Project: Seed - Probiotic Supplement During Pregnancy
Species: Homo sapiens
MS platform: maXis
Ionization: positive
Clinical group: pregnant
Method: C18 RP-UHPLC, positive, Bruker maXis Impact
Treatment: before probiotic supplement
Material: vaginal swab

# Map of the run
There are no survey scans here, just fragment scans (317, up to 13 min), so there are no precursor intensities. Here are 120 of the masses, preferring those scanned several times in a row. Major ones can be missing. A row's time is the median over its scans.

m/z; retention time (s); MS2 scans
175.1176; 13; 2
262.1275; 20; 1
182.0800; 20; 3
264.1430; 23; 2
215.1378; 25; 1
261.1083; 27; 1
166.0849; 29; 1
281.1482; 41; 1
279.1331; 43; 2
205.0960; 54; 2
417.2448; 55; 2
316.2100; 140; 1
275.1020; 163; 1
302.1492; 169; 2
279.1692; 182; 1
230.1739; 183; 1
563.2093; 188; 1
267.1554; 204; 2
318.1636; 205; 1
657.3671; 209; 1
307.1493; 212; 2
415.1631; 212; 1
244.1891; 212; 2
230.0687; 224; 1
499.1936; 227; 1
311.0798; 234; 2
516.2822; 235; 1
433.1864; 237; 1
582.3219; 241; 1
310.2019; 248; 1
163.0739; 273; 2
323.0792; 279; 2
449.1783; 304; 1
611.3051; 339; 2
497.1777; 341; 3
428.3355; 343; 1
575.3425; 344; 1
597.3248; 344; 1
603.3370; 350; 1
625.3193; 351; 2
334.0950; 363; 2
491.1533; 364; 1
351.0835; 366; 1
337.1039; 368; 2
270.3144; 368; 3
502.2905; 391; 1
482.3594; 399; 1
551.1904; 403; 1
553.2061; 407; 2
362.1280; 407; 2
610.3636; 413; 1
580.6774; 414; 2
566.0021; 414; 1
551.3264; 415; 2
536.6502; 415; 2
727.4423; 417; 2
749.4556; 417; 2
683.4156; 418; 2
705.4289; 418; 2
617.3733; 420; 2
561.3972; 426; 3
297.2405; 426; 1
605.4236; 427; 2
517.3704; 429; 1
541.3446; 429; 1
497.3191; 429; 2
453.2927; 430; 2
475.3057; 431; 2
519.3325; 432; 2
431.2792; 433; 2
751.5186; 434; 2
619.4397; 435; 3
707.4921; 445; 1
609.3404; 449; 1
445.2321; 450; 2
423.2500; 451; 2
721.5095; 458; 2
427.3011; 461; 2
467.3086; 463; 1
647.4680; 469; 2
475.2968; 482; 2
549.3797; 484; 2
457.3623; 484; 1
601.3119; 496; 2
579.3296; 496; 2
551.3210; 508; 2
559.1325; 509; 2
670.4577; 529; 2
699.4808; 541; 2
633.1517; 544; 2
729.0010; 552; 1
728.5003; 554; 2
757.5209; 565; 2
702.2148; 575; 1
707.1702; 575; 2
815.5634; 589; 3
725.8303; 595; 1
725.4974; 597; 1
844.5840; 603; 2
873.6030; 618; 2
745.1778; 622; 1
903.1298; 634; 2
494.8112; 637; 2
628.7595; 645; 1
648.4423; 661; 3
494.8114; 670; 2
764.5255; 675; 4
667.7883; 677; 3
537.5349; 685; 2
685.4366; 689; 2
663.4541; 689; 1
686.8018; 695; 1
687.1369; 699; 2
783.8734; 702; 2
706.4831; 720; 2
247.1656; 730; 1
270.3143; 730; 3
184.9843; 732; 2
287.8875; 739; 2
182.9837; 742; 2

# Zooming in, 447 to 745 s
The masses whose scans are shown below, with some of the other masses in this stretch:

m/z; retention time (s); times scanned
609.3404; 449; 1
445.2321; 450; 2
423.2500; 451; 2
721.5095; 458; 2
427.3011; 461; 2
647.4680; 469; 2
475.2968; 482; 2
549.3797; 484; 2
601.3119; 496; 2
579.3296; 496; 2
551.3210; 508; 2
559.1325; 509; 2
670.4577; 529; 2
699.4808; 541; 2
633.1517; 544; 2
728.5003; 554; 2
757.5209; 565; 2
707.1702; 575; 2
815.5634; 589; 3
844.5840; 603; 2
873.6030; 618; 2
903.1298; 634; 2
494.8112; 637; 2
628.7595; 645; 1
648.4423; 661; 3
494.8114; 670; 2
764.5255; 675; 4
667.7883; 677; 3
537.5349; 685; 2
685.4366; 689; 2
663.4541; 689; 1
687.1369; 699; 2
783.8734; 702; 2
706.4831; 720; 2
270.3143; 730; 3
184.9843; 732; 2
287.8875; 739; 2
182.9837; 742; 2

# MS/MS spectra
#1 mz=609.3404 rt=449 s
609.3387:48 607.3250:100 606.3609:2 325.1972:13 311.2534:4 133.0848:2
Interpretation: Ion formula probably C34H50NaO8+.

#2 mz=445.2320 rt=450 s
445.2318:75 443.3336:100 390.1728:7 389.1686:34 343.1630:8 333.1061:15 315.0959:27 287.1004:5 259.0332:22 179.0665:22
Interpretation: Ion formula probably C20H39NaO7P+. (p = 0.90). Likely class: Organic phosphonic acids and derivatives.
Peak formulas, by exact mass:
- 445.2318 precursor
- 389.1686 C16H31NaO7P+ (C4H8 lost)
- 333.1061 C12H23NaO7P+ (C8H16 lost)
- 315.0959 C12H21NaO6P+ (C8H18O lost)
- 287.1004 C11H21NaO5P+ (C9H18O2 lost)
- 259.0332 C8H13NaO6P+ (C12H26O lost)
- 179.0665 C8H12NaO3+

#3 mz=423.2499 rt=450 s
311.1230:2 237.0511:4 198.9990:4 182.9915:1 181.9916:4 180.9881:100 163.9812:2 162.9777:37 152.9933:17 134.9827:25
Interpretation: [M+H]+ of C20H39O7P; best candidate, uncertain: dibutyl 2-dibutoxyphosphorylbutanedioate, CCCCOC(=O)CC(C(=O)OCCCC)P(=O)(OCCCC)OCCCC. (p = 0.64).
Peak formulas, by exact mass:
- 237.0511 C8H14O6P+ (C12H26O lost)
- 180.9881 C4H6O6P+
- 162.9777 C4H4O5P+
- 152.9933 C3H6O5P+
- 134.9827 C3H4O4P+
Ranked candidates for C20H39O7P [M+H]+:
- dibutyl 2-dibutoxyphosphorylbutanedioate, CCCCOC(=O)CC(C(=O)OCCCC)P(=O)(OCCCC)OCCCC, p=64%
- something else, p=36%

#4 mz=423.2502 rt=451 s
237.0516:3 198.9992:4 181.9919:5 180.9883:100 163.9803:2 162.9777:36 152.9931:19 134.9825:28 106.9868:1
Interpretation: [M+H]+ of C20H39O7P; best candidate, uncertain: dibutyl 2-dibutoxyphosphorylbutanedioate, CCCCOC(=O)CC(C(=O)OCCCC)P(=O)(OCCCC)OCCCC. (p = 0.64).
Peak formulas, by exact mass:
- 180.9883 C4H6O6P+
- 162.9777 C4H4O5P+
- 152.9931 C3H6O5P+
- 134.9825 C3H4O4P+
Ranked candidates for C20H39O7P [M+H]+:
- dibutyl 2-dibutoxyphosphorylbutanedioate, CCCCOC(=O)CC(C(=O)OCCCC)P(=O)(OCCCC)OCCCC, p=64%
- something else, p=36%

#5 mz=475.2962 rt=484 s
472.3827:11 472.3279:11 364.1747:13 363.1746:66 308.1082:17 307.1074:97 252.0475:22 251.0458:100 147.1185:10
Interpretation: C28H44O4P+; most likely C28H43O4P as [M+H]+. No structure assigned.

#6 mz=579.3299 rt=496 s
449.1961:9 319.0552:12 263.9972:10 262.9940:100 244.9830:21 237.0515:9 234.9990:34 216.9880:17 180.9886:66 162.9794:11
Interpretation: C28H52O10P+; most likely C28H51O10P as [M+H]+. No structure assigned. A better scan would help confirm this. (p = 0.78).
Peak formulas, by exact mass:
- 244.9830 C8H6O7P+
- 216.9880 C7H6O6P+
- 180.9886 C4H6O6P+
- 162.9794 C4H4O5P+
Ranked candidates for C28H51O10P [M+H]+:
- CCCCOC(=O)CC(C(=O)OCCCC)P(=O)(OCCCC)C(CC(=O)OCCCC)C(=O)OCCCC (in silico), p=13%
- something else, p=87%

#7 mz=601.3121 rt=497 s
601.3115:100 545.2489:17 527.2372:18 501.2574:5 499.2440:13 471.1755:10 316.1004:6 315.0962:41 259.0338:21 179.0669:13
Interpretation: Comes out with scan 6, and together they fit one molecule, C28H51O10P, as [M+H]+ there and [M+Na]+ here. The ion is then C28H51NaO10P+.
Peak formulas, by exact mass:
- 601.3115 precursor
- 545.2489 C24H43NaO10P+ (C4H8 lost)
- 527.2372 C24H41NaO9P+ (C4H10O lost)
- 471.1755 C20H33NaO9P+ (C8H18O lost)

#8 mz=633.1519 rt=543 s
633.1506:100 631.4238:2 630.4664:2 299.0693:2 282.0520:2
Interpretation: Likely siloxane background ion. A better scan would help confirm this. (p = 0.93)

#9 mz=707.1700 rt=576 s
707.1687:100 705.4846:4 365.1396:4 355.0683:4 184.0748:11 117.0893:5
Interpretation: Likely siloxane background ion. A better scan would help confirm this. (p = 0.93)

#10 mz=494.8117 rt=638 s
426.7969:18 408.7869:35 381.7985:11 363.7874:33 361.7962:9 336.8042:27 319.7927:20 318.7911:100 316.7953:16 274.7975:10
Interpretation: Likely inorganic or metal-containing ion. (p = 0.80)

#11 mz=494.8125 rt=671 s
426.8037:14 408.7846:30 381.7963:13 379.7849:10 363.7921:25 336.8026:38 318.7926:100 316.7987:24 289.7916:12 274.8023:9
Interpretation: Likely inorganic or metal-containing ion. (p = 0.80)

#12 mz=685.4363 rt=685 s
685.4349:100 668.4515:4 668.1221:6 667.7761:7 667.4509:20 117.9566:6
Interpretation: Ion formula probably C42H63NaO4P+. This ion alone may not settle the call.

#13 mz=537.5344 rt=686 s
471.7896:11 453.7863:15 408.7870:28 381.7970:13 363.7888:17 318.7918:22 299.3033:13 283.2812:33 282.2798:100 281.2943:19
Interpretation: Tentatively N-[2-(hexadecanoylamino)ethyl]hexadecanamide, CCCCCCCCCCCCCCCC(=O)NCCNC(=O)CCCCCCCCCCCCCCC or a related isomer (C34H68N2O2, [M+H]+). (p = 0.64). Likely class: Fatty Acyls.
Peak formulas, by exact mass:
- 299.3033 C18H39N2O+
- 282.2798 C18H36NO+
- 281.2943 C18H37N2+

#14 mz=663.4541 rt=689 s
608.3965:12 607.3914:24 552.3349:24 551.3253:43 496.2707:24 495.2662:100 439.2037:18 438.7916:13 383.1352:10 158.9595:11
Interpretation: C42H63O4P, [M+H]+: Tris(2,4-di-tert-butylphenyl)phosphate or an isomer (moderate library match). CC(C)(C)c1ccc(OP(=O)(Oc2ccc(C(C)(C)C)cc2C(C)(C)C)Oc2ccc(C(C)(C)C)cc2C(C)(C)C)c(C(C)(C)C)c1.
Peak formulas, by exact mass:
- 607.3914 C38H56O4P+ (C4H8 lost)
- 551.3253 C34H48O4P+ (C8H16 lost)
- 495.2662 C30H40O4P+ (C12H24 lost)
- 439.2037 C26H32O4P+

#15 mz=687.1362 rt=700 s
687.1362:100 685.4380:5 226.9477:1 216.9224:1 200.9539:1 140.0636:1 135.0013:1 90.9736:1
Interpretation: Likely inorganic or metal-containing ion. A better scan would help confirm this. (p = 0.78)

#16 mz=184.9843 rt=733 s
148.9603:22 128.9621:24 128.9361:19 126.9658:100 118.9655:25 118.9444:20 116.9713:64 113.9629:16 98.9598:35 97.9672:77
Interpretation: Likely inorganic or metal-containing ion. (p = 0.80)

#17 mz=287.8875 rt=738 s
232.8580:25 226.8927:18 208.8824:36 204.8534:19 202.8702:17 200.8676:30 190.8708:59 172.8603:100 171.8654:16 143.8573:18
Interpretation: Likely inorganic or metal-containing ion. (p = 0.80)

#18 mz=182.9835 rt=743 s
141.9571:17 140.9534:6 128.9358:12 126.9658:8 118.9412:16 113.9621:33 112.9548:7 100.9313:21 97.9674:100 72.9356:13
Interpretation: Likely inorganic or metal-containing ion. (p = 0.80)

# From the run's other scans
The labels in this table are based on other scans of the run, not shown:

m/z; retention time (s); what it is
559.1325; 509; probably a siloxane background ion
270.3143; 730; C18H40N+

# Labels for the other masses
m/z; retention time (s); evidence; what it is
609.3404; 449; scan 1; tentatively C34H50NaO8+
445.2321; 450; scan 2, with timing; probably [M+Na]+ of the molecule that gives 423.2500 (tentatively dibutyl 2-dibutoxyphosphorylbutanedioate), usually a lab contaminant
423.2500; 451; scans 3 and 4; tentatively dibutyl 2-dibutoxyphosphorylbutanedioate, C20H39O7P [M+H]+, usually a lab contaminant
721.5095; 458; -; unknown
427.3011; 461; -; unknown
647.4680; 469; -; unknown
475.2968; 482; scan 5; probably C28H43O4P [M+H]+
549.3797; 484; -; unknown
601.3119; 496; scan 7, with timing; probably [M+Na]+ of the molecule that gives 579.3296 (C28H51O10P)
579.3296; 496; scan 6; probably C28H51O10P [M+H]+
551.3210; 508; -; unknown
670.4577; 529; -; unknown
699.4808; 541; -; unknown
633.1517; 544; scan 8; probably a siloxane background ion
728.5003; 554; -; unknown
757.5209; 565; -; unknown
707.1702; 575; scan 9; probably a siloxane background ion
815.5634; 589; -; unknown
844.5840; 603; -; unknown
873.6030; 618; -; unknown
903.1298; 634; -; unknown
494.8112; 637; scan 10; probably an inorganic or metal-containing ion
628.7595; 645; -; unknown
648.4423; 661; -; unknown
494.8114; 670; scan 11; probably an inorganic or metal-containing ion
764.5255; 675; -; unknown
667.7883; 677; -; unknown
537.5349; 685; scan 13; tentatively N-[2-(hexadecanoylamino)ethyl]hexadecanamide or an isomer, C34H68N2O2 [M+H]+, usually a lab contaminant
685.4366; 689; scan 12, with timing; probably [M+Na]+ of the molecule that gives 663.4541 (tentatively Tris(2,4-di-tert-butylphenyl)phosphate or an isomer), usually a lab contaminant
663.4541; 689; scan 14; tentatively Tris(2,4-di-tert-butylphenyl)phosphate or an isomer, C42H63O4P [M+H]+, usually a lab contaminant
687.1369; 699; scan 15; probably an inorganic or metal-containing ion
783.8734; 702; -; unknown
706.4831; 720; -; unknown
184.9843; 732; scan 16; probably an inorganic or metal-containing ion
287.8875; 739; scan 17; probably an inorganic or metal-containing ion
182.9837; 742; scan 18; probably an inorganic or metal-containing ion

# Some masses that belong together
- At 451 s, 2 masses probably come from one molecule, tentatively dibutyl 2-dibutoxyphosphorylbutanedioate (C20H39O7P), usually a lab contaminant: 423.2500 [M+H]+ and 445.2321 [M+Na]+.
- At 496 s, 2 masses probably come from one molecule, C28H51O10P: 579.3296 [M+H]+ and 601.3119 [M+Na]+.
- At 689 s, 2 masses probably come from one molecule, tentatively Tris(2,4-di-tert-butylphenyl)phosphate or an isomer (C42H63O4P), usually a lab contaminant: 663.4541 [M+H]+ and 685.4366 [M+Na]+.